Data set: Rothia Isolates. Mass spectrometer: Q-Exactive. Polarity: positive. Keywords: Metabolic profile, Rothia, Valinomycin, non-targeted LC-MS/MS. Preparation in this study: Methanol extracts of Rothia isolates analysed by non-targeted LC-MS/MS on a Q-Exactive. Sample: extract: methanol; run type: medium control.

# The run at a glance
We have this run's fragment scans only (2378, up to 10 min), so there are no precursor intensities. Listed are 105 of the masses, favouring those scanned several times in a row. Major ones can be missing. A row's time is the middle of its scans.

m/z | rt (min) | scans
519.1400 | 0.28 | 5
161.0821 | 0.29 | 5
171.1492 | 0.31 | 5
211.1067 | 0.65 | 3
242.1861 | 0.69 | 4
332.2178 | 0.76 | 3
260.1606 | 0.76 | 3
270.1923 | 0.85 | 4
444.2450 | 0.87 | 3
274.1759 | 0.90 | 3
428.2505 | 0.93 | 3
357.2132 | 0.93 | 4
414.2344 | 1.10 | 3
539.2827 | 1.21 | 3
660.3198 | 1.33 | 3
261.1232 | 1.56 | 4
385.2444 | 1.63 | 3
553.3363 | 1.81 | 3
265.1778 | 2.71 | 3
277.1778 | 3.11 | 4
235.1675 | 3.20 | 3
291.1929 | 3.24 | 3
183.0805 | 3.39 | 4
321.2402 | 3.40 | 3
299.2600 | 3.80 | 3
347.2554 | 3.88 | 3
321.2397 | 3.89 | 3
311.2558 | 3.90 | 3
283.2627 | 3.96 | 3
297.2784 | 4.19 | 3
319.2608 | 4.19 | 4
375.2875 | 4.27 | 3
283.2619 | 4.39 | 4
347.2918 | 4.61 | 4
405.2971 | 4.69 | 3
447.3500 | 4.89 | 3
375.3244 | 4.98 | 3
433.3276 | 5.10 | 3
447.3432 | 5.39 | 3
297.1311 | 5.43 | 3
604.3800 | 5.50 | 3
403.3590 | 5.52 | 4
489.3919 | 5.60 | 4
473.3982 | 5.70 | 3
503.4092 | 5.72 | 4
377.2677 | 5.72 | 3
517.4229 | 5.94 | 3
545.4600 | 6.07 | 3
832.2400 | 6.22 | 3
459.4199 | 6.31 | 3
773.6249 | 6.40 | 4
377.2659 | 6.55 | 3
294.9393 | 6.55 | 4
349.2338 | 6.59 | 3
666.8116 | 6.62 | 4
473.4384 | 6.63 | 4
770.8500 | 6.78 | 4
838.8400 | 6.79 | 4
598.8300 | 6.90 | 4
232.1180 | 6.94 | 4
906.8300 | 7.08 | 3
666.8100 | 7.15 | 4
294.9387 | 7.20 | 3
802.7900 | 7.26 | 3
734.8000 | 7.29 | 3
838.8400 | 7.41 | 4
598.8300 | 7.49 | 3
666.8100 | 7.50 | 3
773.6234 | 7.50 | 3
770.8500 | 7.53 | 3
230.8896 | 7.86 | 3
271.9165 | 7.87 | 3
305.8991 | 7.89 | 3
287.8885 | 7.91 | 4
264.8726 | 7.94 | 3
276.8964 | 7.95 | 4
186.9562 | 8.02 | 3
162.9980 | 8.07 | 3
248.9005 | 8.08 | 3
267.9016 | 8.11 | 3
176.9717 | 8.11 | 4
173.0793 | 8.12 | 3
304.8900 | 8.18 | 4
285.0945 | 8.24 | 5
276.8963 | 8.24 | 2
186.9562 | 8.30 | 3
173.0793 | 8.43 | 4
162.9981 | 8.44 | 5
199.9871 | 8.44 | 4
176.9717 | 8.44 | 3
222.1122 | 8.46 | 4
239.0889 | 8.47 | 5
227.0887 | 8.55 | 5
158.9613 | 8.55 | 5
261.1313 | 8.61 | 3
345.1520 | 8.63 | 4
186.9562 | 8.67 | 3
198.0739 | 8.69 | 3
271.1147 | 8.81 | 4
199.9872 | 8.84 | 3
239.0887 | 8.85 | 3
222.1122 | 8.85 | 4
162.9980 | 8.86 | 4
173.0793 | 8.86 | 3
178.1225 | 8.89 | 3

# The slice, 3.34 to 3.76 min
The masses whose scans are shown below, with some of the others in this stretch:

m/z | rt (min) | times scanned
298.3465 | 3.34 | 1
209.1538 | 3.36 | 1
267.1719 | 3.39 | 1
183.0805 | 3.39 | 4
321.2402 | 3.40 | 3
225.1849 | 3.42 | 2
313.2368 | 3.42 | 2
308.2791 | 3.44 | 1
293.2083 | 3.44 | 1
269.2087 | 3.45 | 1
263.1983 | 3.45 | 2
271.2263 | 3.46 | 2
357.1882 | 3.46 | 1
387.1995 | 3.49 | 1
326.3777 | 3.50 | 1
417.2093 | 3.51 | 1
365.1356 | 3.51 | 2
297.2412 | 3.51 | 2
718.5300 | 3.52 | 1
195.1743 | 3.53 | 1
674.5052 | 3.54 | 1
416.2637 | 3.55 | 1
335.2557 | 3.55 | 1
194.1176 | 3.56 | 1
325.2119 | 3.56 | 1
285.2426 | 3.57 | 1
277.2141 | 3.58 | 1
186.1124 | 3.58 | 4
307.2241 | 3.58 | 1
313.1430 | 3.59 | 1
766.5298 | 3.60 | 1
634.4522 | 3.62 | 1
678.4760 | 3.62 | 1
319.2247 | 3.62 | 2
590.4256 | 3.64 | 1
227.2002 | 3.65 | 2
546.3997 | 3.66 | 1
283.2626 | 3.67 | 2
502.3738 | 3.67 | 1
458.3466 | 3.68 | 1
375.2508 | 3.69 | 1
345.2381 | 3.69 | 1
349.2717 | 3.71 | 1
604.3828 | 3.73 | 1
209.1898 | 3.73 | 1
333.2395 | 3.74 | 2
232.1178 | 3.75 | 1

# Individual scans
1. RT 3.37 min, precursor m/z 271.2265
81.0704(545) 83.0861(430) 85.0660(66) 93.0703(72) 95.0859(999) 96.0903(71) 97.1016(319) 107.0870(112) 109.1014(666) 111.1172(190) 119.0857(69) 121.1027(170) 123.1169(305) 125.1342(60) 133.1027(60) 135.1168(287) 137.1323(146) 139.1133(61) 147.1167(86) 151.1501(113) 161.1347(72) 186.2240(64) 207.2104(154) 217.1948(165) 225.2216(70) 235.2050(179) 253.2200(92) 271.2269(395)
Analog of 8-hydroxy-8-(3-octyloxiran-2-yl)octanoic acid (CCCCCCCCC1OC1C(O)CCCCCCC(=O)O); mass difference -44.0262, -C2H4O. So [M+H]+ of C16H30O3. The link is tentative.
Peak assignments:
m/z 271.2269 C16H31O3+ precursor
m/z 235.2050 C16H27O+ loss of 2 H2O
m/z 217.1948 C16H25+ loss of 3 H2O
m/z 207.2104 C15H27+ loss of CH2O2 + H2O
m/z 147.1167 C11H15+
m/z 137.1323 C10H17+
m/z 135.1168 C10H15+
m/z 123.1169 C9H15+
m/z 119.0857 C9H11+
m/z 111.1172 C8H15+
m/z 109.1014 C8H13+
m/z 97.1016 C7H13+
m/z 95.0859 C7H11+
m/z 93.0703 C7H9+
m/z 83.0861 C6H11+
m/z 81.0704 C6H9+

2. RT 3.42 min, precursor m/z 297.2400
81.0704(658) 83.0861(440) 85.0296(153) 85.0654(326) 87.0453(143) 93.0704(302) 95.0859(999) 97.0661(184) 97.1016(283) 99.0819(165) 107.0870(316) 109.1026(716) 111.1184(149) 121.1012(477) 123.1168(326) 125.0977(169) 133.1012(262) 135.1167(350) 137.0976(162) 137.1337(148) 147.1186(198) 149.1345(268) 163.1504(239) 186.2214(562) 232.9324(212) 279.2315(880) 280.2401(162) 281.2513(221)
By mass alone: 97.1016 C7H13+, 95.0859 C7H11+, 93.0704 C7H9+, 81.0704 C6H9+.

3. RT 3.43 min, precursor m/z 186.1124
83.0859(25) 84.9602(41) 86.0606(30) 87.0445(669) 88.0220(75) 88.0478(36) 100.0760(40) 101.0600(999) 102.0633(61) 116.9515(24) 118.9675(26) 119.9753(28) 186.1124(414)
Ion formula C9H16NO3+; adduct and structure open. Estimated probability 0.99.
Peak assignments:
m/z 186.1124 C9H16NO3+ precursor
m/z 101.0600 C5H9O2+ loss of C4H7NO
m/z 100.0760 C5H10NO+ loss of C4H6O2
m/z 87.0445 C4H7O2+ loss of C5H9NO

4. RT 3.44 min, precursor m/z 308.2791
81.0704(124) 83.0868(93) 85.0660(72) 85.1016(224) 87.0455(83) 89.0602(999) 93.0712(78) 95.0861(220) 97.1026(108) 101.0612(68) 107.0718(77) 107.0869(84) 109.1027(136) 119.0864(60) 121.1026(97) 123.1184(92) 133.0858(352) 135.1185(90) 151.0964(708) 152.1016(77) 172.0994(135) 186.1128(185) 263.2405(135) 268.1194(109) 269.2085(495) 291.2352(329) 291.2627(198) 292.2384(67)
By mass alone: 151.0964 C6H15O4+, 95.0861 C7H11+, 89.0602 C4H9O2+, 85.1016 C6H13+, 81.0704 C6H9+.

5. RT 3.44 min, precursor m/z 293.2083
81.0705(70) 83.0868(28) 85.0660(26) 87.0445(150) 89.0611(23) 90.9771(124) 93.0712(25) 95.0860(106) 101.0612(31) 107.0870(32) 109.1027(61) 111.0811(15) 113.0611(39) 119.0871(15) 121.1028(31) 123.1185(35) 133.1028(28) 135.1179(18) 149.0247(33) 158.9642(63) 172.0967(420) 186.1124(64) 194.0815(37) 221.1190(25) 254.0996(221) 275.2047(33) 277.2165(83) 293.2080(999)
Elutes with scan 1, and together they fit one molecule, C16H30O3, as [M+H]+ there and [M+Na]+ here. The ion is then C16H30NaO3+.

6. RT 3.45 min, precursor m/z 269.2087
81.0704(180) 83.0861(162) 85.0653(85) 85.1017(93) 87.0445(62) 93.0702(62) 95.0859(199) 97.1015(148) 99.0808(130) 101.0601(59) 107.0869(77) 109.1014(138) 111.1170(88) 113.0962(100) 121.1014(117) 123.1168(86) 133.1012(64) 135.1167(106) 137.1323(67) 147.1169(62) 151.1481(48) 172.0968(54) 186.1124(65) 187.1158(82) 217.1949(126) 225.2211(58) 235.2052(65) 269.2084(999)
Formula candidates: C14H30NaO3+, score 0.08. By mass alone: 85.1017 C6H13+.

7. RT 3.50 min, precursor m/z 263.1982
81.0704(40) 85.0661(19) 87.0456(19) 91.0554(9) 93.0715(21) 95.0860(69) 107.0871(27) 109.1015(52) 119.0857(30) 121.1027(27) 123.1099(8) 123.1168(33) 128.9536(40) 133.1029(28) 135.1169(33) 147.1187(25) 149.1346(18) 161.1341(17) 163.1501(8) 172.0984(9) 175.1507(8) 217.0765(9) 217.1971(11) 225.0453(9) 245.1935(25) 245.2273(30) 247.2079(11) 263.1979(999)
Ion formula C15H28NaO2+; adduct and structure open. This ion alone may not settle the call.

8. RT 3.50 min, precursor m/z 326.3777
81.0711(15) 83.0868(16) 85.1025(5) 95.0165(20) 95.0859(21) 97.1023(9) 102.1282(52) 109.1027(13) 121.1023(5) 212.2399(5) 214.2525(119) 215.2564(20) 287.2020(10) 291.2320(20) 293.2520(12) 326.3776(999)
Best ion formula, uncertain: C22H48N+. This spectrum alone may not be enough to confirm it. Estimated probability 0.64.
Peak assignments:
m/z 326.3776 C22H48N+ precursor
m/z 214.2525 C14H32N+
m/z 102.1282 C6H16N+

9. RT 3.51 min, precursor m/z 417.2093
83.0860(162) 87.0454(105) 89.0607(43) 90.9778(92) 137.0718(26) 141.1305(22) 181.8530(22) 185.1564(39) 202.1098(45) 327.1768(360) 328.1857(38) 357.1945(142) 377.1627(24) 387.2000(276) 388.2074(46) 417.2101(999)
Formula candidates: C24H33O4S+, score 0.14. Losses from the precursor: CH2O to 387.2000. By mass alone: 83.0860 C6H11+.

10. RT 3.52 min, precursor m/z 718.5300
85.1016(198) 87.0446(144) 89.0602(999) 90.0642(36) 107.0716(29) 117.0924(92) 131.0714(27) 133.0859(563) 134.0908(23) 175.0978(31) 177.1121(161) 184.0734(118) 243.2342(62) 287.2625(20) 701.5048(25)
Likely formula C35H72O13 ([M+NH4]+, ion C35H76NO13+). Estimated probability 0.96.
Peak assignments:
m/z 177.1121 C8H17O4+
m/z 133.0859 C6H13O3+
m/z 89.0602 C4H9O2+
m/z 87.0446 C4H7O2+
m/z 85.1016 C6H13+
Ranked candidates for C35H72O13 [M+NH4]+:
CCCCCCCCCCCOCCOCCOCCOCCOCCOCCOCCOCCOCCOCCOCCOCCO, p=0.48
none of these, p=0.52

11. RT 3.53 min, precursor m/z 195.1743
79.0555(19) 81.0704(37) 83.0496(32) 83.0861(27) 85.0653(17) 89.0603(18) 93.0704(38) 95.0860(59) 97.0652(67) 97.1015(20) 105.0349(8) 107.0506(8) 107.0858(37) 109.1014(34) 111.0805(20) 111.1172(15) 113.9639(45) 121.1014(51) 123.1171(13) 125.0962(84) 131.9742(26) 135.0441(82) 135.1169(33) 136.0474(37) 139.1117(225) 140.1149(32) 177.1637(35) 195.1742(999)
Likely formula C13H22O ([M+H]+, ion C13H23O+). Estimated probability 0.92.
Peak assignments:
m/z 195.1742 C13H23O+ precursor
m/z 177.1637 C13H21+ loss of H2O
m/z 139.1117 C9H15O+ loss of C4H8
m/z 135.1169 C10H15+ loss of C3H8O
m/z 125.0962 C8H13O+ loss of C5H10
m/z 123.1171 C9H15+ loss of C4H8O
m/z 121.1014 C9H13+ loss of C4H10O
m/z 111.1172 C8H15+ loss of C5H8O
m/z 111.0805 C7H11O+ loss of C6H12
m/z 109.1014 C8H13+ loss of C5H10O
m/z 107.0858 C8H11+ loss of C5H12O
m/z 97.1015 C7H13+ loss of C6H10O
m/z 97.0652 C6H9O+ loss of C7H14
m/z 95.0860 C7H11+
m/z 93.0704 C7H9+
m/z 85.0653 C5H9O+
m/z 83.0861 C6H11+
m/z 83.0496 C5H7O+
m/z 81.0704 C6H9+

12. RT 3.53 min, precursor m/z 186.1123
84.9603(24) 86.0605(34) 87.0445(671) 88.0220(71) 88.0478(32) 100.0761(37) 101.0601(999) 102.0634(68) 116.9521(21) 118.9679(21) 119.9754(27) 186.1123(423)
Ion formula C9H16NO3+; adduct and structure open. Estimated probability 0.99.
Peak assignments:
m/z 186.1123 C9H16NO3+ precursor
m/z 101.0601 C5H9O2+ loss of C4H7NO
m/z 87.0445 C4H7O2+ loss of C5H9NO

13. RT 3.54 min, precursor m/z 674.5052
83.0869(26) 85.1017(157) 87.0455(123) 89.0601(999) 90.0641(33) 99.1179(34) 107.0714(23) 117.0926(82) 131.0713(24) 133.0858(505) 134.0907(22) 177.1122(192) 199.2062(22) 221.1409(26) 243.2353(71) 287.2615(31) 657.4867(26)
[M+NH4]+ of C33H68O12; a weak lead is CCCCCCCCCCCOCCOCCOCCOCCOCCOCCOCCOCCOCCOCCOCCO or something close to it. Estimated probability 0.61. Class: Organooxygen compounds.
Peak assignments:
m/z 177.1122 C8H17O4+
m/z 133.0858 C6H13O3+
m/z 89.0601 C4H9O2+
m/z 85.1017 C6H13+

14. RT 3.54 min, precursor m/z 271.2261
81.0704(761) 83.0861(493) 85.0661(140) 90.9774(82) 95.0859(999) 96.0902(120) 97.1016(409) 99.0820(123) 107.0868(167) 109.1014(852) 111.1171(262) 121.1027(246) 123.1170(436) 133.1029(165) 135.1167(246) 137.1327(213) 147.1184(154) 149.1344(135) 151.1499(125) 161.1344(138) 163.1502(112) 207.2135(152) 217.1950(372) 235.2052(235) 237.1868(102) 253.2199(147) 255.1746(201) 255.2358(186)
Likely formula C16H30O3 ([M+H]+, ion C16H31O3+). Estimated probability 0.91.
Peak assignments:
m/z 235.2052 C16H27O+ loss of 2 H2O
m/z 217.1950 C16H25+ loss of 3 H2O
m/z 137.1327 C10H17+
m/z 135.1167 C10H15+
m/z 123.1170 C9H15+
m/z 111.1171 C8H15+
m/z 109.1014 C8H13+
m/z 97.1016 C7H13+
m/z 95.0859 C7H11+
m/z 83.0861 C6H11+
m/z 81.0704 C6H9+

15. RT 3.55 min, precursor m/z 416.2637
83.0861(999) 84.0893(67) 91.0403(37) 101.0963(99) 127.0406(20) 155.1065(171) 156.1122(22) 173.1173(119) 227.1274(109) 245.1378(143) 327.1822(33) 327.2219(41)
Likely formula C21H34O7 ([M+NH4]+, ion C21H38NO7+). Estimated probability 0.73.
Peak assignments:
m/z 245.1378 C12H21O5+
m/z 227.1274 C12H19O4+
m/z 173.1173 C9H17O3+
m/z 155.1065 C9H15O2+
m/z 101.0963 C6H13O+
m/z 83.0861 C6H11+

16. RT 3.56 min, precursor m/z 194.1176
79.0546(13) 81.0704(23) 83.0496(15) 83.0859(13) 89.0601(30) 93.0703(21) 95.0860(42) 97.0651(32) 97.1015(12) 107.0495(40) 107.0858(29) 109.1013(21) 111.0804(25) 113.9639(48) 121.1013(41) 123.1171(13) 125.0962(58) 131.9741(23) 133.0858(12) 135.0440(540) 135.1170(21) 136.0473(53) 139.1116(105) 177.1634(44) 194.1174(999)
Ion formula C11H16NO2+; adduct and structure open. Estimated probability 1.00.
Peak assignments:
m/z 194.1174 C11H16NO2+ precursor
m/z 139.1116 C9H15O+ loss of C2HNO
m/z 135.0440 C8H7O2+ loss of C3H9N
m/z 125.0962 C8H13O+ loss of C3H3NO
m/z 121.1013 C9H13+ loss of C2H3NO2
m/z 111.0804 C7H11O+ loss of C4H5NO
m/z 107.0858 C8H11+ loss of C3H5NO2
m/z 107.0495 C7H7O+ loss of C4H9NO
m/z 97.0651 C6H9O+ loss of C5H7NO
m/z 95.0860 C7H11+ loss of C4H5NO2
m/z 81.0704 C6H9+
Ranked candidates for C11H16NO2 [M]+:
(4-carboxyphenyl)methyl-trimethylazanium, C[N+](C)(C)Cc1ccc(C(=O)O)cc1, p=0.09
C[N+](C)(C)CC(=O)c1ccc(O)cc1 (in silico), p=0.05
none of these, p=0.86

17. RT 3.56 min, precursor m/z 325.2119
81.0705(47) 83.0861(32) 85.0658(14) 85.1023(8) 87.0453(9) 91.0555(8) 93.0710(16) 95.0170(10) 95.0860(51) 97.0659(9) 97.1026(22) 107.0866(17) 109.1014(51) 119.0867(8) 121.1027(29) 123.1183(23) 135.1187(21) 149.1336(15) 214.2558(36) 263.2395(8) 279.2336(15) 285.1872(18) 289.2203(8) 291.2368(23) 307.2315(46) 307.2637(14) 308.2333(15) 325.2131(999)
Likely formula C17H28N2O4 ([M+H]+, ion C17H29N2O4+).

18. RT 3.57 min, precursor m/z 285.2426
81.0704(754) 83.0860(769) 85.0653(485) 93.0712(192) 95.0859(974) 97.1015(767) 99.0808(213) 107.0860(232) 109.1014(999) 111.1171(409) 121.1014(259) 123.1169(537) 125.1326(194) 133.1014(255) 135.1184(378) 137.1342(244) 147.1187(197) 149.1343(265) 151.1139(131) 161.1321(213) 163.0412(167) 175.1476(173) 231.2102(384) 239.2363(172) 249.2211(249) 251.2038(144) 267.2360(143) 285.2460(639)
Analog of FA 16:1; mass difference +30.0106, +CH2O. That gives C17H32O3 ([M+H]+). The formula is firmer than the structure.
Peak assignments:
m/z 249.2211 C17H29O+ loss of 2 H2O
m/z 125.1326 C9H17+
m/z 123.1169 C9H15+
m/z 121.1014 C9H13+
m/z 111.1171 C8H15+
m/z 109.1014 C8H13+
m/z 107.0860 C8H11+
m/z 99.0808 C6H11O+
m/z 97.1015 C7H13+
m/z 95.0859 C7H11+
m/z 85.0653 C5H9O+
m/z 83.0860 C6H11+
m/z 81.0704 C6H9+

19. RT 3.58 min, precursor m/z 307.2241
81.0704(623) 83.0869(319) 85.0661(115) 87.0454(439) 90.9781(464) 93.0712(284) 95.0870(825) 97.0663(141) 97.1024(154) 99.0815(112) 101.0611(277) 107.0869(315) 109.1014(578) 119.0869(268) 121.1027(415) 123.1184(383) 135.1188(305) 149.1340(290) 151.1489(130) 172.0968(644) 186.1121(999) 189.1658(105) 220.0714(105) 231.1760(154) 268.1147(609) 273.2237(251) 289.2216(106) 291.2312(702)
Comes out with scan 18, and together they fit one molecule, C17H32O3, as [M+H]+ there and [M+Na]+ here. From this scan alone: By mass alone: 109.1014 C8H13+, 81.0704 C6H9+.

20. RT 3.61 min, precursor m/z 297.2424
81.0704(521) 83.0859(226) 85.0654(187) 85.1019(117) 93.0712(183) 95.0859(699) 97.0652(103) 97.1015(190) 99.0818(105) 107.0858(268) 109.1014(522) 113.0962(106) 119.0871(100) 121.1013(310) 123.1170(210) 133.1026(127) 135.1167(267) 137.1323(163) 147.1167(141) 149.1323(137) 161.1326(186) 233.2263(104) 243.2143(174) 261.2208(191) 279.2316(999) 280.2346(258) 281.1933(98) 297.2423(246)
Ion formula C18H33O3+; adduct and structure open. Estimated probability 1.00.
Peak assignments:
m/z 297.2423 C18H33O3+ precursor
m/z 279.2316 C18H31O2+ loss of H2O
m/z 261.2208 C18H29O+ loss of 2 H2O
m/z 233.2263 C17H29+ loss of CH2O2 + H2O
m/z 161.1326 C12H17+
m/z 149.1323 C11H17+
m/z 147.1167 C11H15+
m/z 137.1323 C10H17+
m/z 135.1167 C10H15+
m/z 123.1170 C9H15+
m/z 121.1013 C9H13+
m/z 113.0962 C7H13O+
m/z 109.1014 C8H13+
m/z 107.0858 C8H11+
m/z 97.1015 C7H13+
m/z 97.0652 C6H9O+
m/z 95.0859 C7H11+
m/z 85.1019 C6H13+
m/z 85.0654 C5H9O+
m/z 83.0859 C6H11+
m/z 81.0704 C6H9+

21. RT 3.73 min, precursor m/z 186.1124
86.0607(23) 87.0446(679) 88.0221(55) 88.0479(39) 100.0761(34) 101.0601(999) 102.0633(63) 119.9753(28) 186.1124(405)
Ion formula C9H16NO3+; adduct and structure open. Estimated probability 0.99.
Peak assignments:
m/z 186.1124 C9H16NO3+ precursor
m/z 101.0601 C5H9O2+ loss of C4H7NO
m/z 87.0446 C4H7O2+ loss of C5H9NO

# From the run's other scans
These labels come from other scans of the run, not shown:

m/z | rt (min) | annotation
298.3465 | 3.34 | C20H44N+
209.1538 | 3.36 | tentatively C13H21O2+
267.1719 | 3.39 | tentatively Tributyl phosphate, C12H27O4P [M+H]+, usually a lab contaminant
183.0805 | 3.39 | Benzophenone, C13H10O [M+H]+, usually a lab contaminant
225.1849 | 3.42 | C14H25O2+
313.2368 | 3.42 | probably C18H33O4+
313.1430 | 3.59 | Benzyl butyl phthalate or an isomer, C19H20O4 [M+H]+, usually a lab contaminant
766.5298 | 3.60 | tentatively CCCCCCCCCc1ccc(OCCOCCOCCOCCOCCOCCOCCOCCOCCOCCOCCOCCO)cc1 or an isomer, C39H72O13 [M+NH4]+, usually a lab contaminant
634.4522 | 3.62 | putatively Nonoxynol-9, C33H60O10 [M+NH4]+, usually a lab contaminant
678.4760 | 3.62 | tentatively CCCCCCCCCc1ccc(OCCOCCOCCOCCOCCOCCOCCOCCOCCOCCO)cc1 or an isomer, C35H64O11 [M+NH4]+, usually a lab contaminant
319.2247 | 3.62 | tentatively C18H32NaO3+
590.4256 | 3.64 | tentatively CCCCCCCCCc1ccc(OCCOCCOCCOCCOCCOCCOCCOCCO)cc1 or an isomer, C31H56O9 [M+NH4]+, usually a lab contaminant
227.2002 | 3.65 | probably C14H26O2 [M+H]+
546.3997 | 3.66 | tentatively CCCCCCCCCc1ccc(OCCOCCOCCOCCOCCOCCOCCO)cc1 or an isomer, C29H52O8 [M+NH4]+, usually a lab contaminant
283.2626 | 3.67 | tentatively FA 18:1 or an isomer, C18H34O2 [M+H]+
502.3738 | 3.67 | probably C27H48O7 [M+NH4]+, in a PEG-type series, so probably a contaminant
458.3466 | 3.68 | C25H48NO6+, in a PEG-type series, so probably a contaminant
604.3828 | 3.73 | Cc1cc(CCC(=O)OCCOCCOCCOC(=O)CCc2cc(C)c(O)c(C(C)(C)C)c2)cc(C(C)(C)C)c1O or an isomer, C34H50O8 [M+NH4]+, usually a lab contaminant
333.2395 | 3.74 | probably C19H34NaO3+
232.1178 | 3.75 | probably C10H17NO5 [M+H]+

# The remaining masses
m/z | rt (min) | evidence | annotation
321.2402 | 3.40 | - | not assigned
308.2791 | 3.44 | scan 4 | not assigned
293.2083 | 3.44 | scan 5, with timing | probably [M+Na]+ of the molecule that gives 271.2263 (C16H30O3)
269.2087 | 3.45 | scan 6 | not assigned
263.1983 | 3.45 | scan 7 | probably C15H28NaO2+
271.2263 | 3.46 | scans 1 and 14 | probably C16H30O3 [M+H]+
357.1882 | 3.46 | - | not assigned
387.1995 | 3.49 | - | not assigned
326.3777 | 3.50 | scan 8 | tentatively C22H48N+
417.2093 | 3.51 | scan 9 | not assigned
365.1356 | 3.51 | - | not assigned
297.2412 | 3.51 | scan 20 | C18H33O3+
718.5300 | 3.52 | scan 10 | probably C35H72O13 [M+NH4]+
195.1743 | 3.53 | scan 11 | probably C13H22O [M+H]+
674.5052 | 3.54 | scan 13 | tentatively CCCCCCCCCCCOCCOCCOCCOCCOCCOCCOCCOCCOCCOCCOCCO or an isomer, C33H68O12 [M+NH4]+, usually a lab contaminant
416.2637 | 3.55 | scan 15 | probably C21H34O7 [M+NH4]+
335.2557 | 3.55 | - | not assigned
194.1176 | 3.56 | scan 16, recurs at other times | C11H16NO2+ (perhaps background, or a peak's tail)
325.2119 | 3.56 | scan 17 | probably C17H28N2O4 [M+H]+
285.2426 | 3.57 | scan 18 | probably C17H32O3 [M+H]+
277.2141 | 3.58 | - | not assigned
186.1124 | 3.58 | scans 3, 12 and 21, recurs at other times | C9H16NO3+ (perhaps background, or a peak's tail)
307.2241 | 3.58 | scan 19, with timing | probably [M+Na]+ of the molecule that gives 285.2426 (C17H32O3)
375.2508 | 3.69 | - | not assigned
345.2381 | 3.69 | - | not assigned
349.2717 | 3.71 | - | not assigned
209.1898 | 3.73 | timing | probably [M+H-H2O]+ of the molecule that gives 227.2002 (C14H26O2)

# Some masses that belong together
- At 3.46 min, 2 masses probably come from one molecule, C16H30O3: 271.2263 [M+H]+ and 293.2083 [M+Na]+.
- At 3.57 min, 2 masses probably come from one molecule, C17H32O3: 285.2426 [M+H]+ and 307.2241 [M+Na]+.
- At 3.65 min, 2 masses probably come from one molecule, C14H26O2: 227.2002 [M+H]+ and 209.1898 [M+H-H2O]+.